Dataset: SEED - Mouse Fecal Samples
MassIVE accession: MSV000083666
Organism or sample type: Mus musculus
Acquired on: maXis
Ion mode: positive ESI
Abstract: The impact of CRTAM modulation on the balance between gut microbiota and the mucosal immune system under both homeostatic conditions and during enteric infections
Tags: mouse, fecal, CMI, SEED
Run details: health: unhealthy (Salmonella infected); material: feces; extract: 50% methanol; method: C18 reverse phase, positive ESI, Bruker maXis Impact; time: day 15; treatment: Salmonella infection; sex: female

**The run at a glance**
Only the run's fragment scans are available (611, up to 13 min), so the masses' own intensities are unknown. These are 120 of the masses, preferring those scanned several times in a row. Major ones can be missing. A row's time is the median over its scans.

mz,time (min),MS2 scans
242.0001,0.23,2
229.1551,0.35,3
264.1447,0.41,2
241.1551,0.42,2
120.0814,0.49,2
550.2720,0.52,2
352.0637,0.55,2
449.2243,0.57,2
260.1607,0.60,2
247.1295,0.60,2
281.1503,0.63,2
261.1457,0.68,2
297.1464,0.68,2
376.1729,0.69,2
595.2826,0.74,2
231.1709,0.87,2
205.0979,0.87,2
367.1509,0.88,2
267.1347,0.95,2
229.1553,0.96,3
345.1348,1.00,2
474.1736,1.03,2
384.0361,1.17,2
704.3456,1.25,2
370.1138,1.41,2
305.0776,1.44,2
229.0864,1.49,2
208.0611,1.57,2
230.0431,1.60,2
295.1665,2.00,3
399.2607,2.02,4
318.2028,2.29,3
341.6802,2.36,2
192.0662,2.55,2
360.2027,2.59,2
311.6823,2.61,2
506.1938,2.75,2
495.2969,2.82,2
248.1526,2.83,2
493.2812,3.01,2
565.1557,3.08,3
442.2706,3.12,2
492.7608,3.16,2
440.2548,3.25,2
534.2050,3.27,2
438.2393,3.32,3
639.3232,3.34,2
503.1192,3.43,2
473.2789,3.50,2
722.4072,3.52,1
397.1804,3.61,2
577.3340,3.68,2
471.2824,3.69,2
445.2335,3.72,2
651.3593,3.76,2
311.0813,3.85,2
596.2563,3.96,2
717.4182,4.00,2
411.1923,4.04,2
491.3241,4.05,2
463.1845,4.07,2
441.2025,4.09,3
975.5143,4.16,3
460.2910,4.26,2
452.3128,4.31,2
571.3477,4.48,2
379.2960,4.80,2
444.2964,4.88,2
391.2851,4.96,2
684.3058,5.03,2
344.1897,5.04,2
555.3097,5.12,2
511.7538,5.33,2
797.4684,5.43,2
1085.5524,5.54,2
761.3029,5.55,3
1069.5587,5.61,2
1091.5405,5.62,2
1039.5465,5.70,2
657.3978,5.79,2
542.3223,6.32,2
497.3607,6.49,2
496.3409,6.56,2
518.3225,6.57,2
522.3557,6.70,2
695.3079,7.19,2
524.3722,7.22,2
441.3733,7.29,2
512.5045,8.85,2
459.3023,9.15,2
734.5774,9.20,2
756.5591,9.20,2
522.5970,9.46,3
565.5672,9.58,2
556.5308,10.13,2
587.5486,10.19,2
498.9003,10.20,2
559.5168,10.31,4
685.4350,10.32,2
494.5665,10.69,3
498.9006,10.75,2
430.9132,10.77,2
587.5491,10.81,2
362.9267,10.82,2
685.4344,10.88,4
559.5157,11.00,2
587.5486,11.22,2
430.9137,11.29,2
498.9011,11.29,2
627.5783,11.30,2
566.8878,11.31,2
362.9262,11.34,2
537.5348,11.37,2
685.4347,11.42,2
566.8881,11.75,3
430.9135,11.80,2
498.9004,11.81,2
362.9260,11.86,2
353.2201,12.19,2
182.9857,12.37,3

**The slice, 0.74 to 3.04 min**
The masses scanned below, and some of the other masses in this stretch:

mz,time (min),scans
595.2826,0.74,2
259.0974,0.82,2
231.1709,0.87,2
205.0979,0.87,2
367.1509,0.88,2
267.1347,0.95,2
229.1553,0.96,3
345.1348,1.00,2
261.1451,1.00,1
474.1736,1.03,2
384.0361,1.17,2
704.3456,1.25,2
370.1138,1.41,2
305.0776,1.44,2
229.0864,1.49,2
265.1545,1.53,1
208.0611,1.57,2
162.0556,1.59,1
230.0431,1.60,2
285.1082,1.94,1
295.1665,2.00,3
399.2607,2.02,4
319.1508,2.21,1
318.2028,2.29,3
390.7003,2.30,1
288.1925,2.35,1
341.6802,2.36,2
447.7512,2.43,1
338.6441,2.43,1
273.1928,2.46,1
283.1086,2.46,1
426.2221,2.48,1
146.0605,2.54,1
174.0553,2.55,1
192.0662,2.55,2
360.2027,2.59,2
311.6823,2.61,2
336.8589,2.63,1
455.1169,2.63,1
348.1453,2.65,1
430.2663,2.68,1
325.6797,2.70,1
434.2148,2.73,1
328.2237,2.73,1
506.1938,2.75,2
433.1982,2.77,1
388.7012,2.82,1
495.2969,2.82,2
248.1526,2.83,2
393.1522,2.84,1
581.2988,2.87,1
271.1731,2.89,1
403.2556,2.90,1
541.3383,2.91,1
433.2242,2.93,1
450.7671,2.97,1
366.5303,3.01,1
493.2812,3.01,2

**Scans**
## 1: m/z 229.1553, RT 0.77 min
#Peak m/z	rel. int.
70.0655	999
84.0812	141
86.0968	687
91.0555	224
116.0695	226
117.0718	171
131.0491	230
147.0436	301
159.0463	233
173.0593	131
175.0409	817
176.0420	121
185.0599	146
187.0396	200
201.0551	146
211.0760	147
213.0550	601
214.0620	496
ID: Best ion formula, uncertain: C11H21N2O3+. Much of the strong signal is not assigned to this ion.

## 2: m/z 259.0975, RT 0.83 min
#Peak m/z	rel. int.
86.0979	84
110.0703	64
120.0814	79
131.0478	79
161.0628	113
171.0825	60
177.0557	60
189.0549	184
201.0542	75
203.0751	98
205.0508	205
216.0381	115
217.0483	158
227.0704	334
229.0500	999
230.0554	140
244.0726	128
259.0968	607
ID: Best ion formula, uncertain: C15H15O4+. This scan alone may not settle the call.
Chance of each structure for C15H14O4 [M+H]+: 5-Methoxyseselin, COc1cc2c(c3oc(=O)ccc13)C=CC(C)(C)O2: 0.08 | Xanthoxyletin, COc1c2c(cc3oc(=O)ccc13)OC(C)(C)C=C2: 0.05 | 4-methoxy-8,8-dimethylpyrano[2,3-f]chromen-2-one, COc1cc(=O)oc2c3c(ccc12)OC(C)(C)C=C3: 0.04 | Alloxanthoxyletin, COc1cc2oc(=O)ccc2c2c1C=CC(C)(C)O2: 0.04 | none of these: 0.79
Assigned peaks: 177.0557 = C10H9O3+ (loss of C5H6O) | 189.0549 = C11H9O3+ (loss of C4H6O) | 205.0508 = C11H9O4+ (loss of C4H6) | 227.0704 = C14H11O3+ (loss of CH4O) | 229.0500 = C13H9O4+ (loss of C2H6) | 259.0968 = C15H15O4+ precursor

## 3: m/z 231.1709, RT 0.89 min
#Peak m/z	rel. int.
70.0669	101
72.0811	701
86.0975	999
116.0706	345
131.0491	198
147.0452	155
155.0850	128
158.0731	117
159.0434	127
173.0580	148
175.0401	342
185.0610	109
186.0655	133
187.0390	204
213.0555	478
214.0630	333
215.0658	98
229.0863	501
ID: Likely formula C11H22N2O3 ([M+H]+, ion C11H23N2O3+). Much of the strong signal is not assigned to this ion.

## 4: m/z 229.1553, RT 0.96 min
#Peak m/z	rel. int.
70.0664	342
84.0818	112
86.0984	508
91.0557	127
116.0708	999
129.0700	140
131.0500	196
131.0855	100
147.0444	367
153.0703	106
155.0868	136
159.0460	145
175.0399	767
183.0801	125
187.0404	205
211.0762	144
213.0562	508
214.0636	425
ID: Best ion formula, uncertain: C11H21N2O3+. May be an in-source fragment. Much of the strong signal is not assigned to this ion.

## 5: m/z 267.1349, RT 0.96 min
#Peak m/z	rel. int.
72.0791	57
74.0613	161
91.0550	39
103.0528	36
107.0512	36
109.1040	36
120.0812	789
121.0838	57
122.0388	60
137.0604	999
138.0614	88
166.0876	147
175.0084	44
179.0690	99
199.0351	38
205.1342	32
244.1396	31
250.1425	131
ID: Best ion formula, uncertain: C13H19N2O4+. Likely class: Carboxylic acids and derivatives. This scan alone may not settle the call.
Assigned peaks: 74.0613 = C3H8NO+ | 120.0812 = C8H10N+ | 137.0604 = C8H9O2+ | 166.0876 = C9H12NO2+

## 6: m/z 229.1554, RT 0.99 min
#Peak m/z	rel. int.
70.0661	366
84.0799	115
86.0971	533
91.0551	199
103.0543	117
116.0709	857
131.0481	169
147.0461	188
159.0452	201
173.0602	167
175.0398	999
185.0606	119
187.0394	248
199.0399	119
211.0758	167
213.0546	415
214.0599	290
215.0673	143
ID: Best ion formula, uncertain: C11H21N2O3+. May be an in-source fragment. Much of the strong signal is not assigned to this ion.

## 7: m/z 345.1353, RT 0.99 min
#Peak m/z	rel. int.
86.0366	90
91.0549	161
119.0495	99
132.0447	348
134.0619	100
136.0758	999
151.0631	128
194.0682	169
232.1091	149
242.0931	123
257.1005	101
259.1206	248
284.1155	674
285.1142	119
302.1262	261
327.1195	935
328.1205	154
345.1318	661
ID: Losses from the precursor: C2H4O2 to 285.1142. Low-mass fragments fit 91.0549 C7H7+. Possible markers: 91.0549 (benzyl or tropylium).

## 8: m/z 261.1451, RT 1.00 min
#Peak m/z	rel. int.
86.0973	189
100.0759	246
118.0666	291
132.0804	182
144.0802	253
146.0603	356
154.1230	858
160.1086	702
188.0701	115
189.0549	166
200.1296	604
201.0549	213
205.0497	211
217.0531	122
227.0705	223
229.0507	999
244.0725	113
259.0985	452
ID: The ion is C11H21N2O5+. This scan alone may not settle the call.

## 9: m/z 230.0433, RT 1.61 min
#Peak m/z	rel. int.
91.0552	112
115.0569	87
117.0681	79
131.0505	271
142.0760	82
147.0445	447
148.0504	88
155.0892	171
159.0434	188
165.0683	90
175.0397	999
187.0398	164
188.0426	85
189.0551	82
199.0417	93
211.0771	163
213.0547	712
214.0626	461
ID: Best ion formula, uncertain: C10H9NNaO4+. Another ion of the same compound would help confirm this.

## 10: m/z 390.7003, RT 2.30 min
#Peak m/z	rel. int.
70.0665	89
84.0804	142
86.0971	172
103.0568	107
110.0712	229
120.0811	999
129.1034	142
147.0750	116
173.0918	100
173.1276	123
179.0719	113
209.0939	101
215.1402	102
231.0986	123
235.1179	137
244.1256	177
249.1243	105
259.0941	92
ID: Low-mass fragments fit 173.0918 C7H13N2O3+, 129.1034 C6H13N2O+, 120.0811 C8H10N+, 110.0712 C5H8N3+, 86.0971 C5H12N+, 84.0804 C5H10N+. Possible markers: 120.0811 (phenylalanine immonium), 110.0712 (histidine immonium), 86.0971 (leucine or isoleucine immonium).

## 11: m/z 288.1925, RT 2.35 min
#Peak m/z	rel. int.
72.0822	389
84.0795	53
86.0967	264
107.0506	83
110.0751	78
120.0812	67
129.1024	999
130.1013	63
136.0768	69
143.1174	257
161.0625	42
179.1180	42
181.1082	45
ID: Likely formula C13H25N3O4 ([M+H]+, ion C13H26N3O4+). This scan alone may not settle the call.
Chance of each structure for C13H25N3O4 [M+H]+: Gly-Ile-Val, CCC(C)C(NC(=O)CN)C(=O)NC(C(=O)O)C(C)C: 0.07 | Gly-Val-Ile, CCC(C)C(NC(=O)C(NC(=O)CN)C(C)C)C(=O)O: 0.05 | none of these: 0.88
Assigned peaks: 86.0967 = C5H12N+ | 107.0506 = C7H7O+ | 120.0812 = C8H10N+ | 129.1024 = C6H13N2O+ | 136.0768 = C8H10NO+ | 179.1180 = C10H15N2O+

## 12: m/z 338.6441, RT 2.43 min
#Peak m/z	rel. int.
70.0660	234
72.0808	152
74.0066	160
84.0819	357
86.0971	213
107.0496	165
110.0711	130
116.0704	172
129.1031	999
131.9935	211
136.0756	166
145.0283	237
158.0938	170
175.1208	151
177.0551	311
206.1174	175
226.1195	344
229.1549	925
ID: Low-mass fragments fit 129.1031 C6H13N2O+, 116.0704 C5H10NO2+, 110.0711 C5H8N3+, 107.0496 C7H7O+, 86.0971 C5H12N+, 84.0819 C5H10N+, 72.0808 C4H10N+, 70.0660 C4H8N+. Possible markers: 86.0971 (leucine or isoleucine immonium), 84.0819 (lysine or pipecolate immonium), 70.0660 (proline immonium).

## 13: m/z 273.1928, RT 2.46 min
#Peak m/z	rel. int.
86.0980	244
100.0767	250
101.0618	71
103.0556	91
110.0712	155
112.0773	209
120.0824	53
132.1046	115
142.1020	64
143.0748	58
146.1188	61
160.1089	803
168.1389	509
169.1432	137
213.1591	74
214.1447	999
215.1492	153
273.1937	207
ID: Likely formula C12H24N4O3 ([M+H]+, ion C12H25N4O3+). Likely class: Carboxylic acids and derivatives. This scan alone may not settle the call.
Chance of each structure for C12H24N4O3 [M+H]+: CCC(C)C(NC(=O)CCCCNC(=N)N)C(=O)O (in silico): 0.11 | CC(C)CC(NC(=O)CCCCNC(=N)N)C(=O)O (in silico): 0.07 | none of these: 0.82
Assigned peaks: 100.0767 = C5H10NO+ | 103.0556 = C8H7+ | 110.0712 = C5H8N3+ | 146.1188 = C7H16NO2+ | 160.1089 = C6H14N3O2+ | 168.1389 = C10H18NO+ | 214.1447 = C11H20NO3+ (loss of CH5N3) | 273.1937 = C12H25N4O3+ precursor

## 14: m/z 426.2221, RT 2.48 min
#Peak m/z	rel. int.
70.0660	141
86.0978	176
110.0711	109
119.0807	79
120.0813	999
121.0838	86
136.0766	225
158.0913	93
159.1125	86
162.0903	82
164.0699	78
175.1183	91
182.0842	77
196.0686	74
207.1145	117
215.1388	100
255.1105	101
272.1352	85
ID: Low-mass fragments fit 136.0766 C8H10NO+, 120.0813 C8H10N+, 110.0711 C5H8N3+, 70.0660 C4H8N+. Possible markers: 136.0766 (tyrosine immonium), 120.0813 (phenylalanine immonium).

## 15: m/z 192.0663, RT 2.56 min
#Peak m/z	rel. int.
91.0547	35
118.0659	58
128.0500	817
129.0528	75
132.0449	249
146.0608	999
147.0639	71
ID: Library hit: (2-oxo-2,3-dihydro-1H-indol-3-yl)acetic acid; C10H9NO3; [M+H]+; O=C(O)CC1C(O)=Nc2ccccc21.
Assigned peaks: 91.0547 = C7H7+ benzyl/tropylium | 118.0659 = C8H8N+ (loss of C2H2O3) | 128.0500 = C9H6N+ (loss of CH2O2 + H2O) | 132.0449 = C8H6NO+ (piece *C1C(O)=Nc2ccccc21) | 146.0608 = C9H8NO+ (loss of CH2O2)

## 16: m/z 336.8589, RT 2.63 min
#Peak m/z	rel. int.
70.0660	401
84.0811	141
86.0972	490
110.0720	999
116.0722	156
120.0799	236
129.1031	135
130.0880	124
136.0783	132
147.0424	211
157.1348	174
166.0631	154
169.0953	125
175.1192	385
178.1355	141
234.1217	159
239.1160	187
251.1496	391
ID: Low-mass fragments fit 129.1031 C6H13N2O+, 86.0972 C5H12N+, 84.0811 C5H10N+, 70.0660 C4H8N+. Possible markers: 86.0972 (leucine or isoleucine immonium), 70.0660 (proline immonium).

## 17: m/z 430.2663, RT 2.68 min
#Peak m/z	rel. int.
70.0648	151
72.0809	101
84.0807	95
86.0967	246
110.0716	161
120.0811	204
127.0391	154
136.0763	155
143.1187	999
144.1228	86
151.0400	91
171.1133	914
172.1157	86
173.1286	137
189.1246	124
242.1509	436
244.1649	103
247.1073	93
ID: Low-mass fragments fit 143.1187 C7H15N2O+, 136.0763 C8H10NO+, 120.0811 C8H10N+, 110.0716 C5H8N3+, 86.0967 C5H12N+, 84.0807 C5H10N+, 72.0809 C4H10N+, 70.0648 C4H8N+. Possible markers: 136.0763 (tyrosine immonium), 120.0811 (phenylalanine immonium), 110.0716 (histidine immonium).

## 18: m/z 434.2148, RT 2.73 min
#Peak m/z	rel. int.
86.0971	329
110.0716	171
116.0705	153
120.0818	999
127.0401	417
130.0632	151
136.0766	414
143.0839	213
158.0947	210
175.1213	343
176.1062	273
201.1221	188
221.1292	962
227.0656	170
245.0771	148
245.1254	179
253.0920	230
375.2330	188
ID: Low-mass fragments fit 136.0766 C8H10NO+, 127.0401 C6H7O3+, 120.0818 C8H10N+, 116.0705 C5H10NO2+, 110.0716 C5H8N3+, 86.0971 C5H12N+. Possible markers: 136.0766 (tyrosine immonium), 120.0818 (phenylalanine immonium), 110.0716 (histidine immonium).

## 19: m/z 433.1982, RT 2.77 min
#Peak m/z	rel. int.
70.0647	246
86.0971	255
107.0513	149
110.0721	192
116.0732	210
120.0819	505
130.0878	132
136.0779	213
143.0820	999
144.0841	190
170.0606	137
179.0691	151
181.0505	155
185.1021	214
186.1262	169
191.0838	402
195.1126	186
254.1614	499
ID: Low-mass fragments fit 143.0820 C6H11N2O2+, 120.0819 C8H10N+, 86.0971 C5H12N+, 70.0647 C4H8N+. Possible markers: 120.0819 (phenylalanine immonium), 86.0971 (leucine or isoleucine immonium), 70.0647 (proline immonium).

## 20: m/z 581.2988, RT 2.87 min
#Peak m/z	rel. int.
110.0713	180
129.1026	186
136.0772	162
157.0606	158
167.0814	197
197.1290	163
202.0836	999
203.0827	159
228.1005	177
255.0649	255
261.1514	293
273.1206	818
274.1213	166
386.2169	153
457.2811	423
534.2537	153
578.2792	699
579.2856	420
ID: Low-mass fragments fit 157.0606 C6H9N2O3+, 110.0713 C5H8N3+. Possible markers: 110.0713 (histidine immonium).

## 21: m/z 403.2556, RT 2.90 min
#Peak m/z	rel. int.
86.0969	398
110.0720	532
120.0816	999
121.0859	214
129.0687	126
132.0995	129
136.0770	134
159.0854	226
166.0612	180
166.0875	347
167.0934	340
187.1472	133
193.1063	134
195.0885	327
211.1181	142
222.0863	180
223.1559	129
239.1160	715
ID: Likely formula C18H34N4O6 ([M+H]+, ion C18H35N4O6+). This scan alone may not settle the call.
Assigned peaks: 86.0969 = C5H12N+ | 110.0720 = C5H8N3+ | 120.0816 = C8H10N+ | 136.0770 = C8H10NO+ | 166.0612 = C7H8N3O2+ | 166.0875 = C9H12NO2+ | 167.0934 = C7H11N4O+ | 195.0885 = C8H11N4O2+ | 211.1181 = C8H19O6+ | 239.1160 = C12H17NO4+•

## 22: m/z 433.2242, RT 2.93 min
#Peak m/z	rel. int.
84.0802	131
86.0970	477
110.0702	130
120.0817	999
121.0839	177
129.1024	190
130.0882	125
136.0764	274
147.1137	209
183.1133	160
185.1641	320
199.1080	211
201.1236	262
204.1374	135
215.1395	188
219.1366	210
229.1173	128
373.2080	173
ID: Low-mass fragments fit 136.0764 C8H10NO+, 120.0817 C8H10N+, 86.0970 C5H12N+. Possible markers: 136.0764 (tyrosine immonium), 120.0817 (phenylalanine immonium), 86.0970 (leucine or isoleucine immonium).

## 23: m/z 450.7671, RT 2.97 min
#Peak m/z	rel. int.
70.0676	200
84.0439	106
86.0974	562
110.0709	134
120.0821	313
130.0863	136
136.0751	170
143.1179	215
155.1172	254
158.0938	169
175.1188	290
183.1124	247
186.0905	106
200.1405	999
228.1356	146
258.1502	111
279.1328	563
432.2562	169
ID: Low-mass fragments fit 120.0821 C8H10N+, 110.0709 C5H8N3+, 86.0974 C5H12N+, 84.0439 C4H6NO+. Possible markers: 120.0821 (phenylalanine immonium), 86.0974 (leucine or isoleucine immonium).

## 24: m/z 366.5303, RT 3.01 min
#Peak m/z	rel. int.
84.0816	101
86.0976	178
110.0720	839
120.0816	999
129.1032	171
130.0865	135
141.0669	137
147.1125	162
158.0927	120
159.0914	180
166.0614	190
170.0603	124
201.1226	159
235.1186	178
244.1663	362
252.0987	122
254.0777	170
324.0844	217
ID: Low-mass fragments fit 159.0914 C10H11N2+, 158.0927 C6H12N3O2+, 129.1032 C6H13N2O+, 120.0816 C8H10N+, 86.0976 C5H12N+, 84.0816 C5H10N+. Possible markers: 159.0914 (tryptophan immonium), 120.0816 (phenylalanine immonium), 86.0976 (leucine or isoleucine immonium).

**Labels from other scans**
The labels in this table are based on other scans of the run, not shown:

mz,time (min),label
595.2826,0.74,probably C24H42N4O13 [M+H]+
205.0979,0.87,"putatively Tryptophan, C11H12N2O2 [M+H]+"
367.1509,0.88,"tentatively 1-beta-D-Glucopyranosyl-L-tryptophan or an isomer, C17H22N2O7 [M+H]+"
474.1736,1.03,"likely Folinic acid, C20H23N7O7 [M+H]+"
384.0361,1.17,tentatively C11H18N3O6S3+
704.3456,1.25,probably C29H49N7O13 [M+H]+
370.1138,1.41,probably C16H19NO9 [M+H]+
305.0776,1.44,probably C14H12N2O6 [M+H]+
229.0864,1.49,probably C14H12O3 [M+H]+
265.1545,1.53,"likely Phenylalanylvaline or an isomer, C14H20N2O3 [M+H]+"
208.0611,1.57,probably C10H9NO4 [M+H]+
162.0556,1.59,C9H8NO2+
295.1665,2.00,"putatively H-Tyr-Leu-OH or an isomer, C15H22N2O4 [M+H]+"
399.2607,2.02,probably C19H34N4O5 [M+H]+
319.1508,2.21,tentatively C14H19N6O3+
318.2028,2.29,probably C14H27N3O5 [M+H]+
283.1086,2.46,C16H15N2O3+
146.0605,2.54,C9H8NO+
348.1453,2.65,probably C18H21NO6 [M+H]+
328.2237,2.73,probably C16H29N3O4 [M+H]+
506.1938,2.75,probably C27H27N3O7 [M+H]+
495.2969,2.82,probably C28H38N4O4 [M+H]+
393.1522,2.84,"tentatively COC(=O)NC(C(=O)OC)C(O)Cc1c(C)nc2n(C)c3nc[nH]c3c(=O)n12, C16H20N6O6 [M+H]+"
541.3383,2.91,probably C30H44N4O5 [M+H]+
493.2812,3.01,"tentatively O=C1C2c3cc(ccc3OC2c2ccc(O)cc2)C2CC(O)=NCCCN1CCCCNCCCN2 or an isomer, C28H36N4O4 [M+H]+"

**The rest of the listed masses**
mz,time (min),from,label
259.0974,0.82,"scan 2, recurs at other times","tentatively C15H15O4+ (perhaps background, or a peak's tail)"
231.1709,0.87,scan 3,probably C11H22N2O3 [M+H]+ (the spectrum may be mixed)
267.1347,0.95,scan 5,tentatively C13H19N2O4+
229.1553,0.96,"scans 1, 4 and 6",tentatively C11H21N2O3+ (the spectrum may be mixed)
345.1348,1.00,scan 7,not assigned
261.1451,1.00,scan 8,probably C11H21N2O5+
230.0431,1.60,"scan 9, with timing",probably [M+Na]+ of the molecule that gives 208.0611 (C10H9NO4)
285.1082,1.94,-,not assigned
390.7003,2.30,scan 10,not assigned
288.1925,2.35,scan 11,probably C13H25N3O4 [M+H]+
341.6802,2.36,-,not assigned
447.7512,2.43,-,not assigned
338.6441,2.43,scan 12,not assigned
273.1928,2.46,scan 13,probably C12H24N4O3 [M+H]+
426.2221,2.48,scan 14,not assigned
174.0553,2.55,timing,"probably [M+H-H2O]+ of the molecule that gives 192.0662 (putatively (2-oxo-2,3-dihydro-1H-indol-3-yl)acetic acid)"
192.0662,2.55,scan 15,"putatively (2-oxo-2,3-dihydro-1H-indol-3-yl)acetic acid, C10H9NO3 [M+H]+"
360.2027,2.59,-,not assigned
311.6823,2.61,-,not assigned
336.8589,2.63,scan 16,not assigned
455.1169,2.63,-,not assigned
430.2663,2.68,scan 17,not assigned
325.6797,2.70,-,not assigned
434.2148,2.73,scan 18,not assigned
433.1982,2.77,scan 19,not assigned
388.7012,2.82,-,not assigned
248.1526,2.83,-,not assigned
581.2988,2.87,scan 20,not assigned
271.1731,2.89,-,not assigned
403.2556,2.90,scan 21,probably C18H34N4O6 [M+H]+
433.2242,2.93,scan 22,not assigned
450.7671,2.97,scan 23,not assigned
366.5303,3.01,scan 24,not assigned

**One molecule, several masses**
- At 1.57 min, 2 masses probably come from one molecule, C10H9NO4: 208.0611 [M+H]+ and 230.0431 [M+Na]+.
- At 2.55 min, 2 masses probably come from one molecule, putatively (2-oxo-2,3-dihydro-1H-indol-3-yl)acetic acid (C10H9NO3): 192.0662 [M+H]+ and 174.0553 [M+H-H2O]+.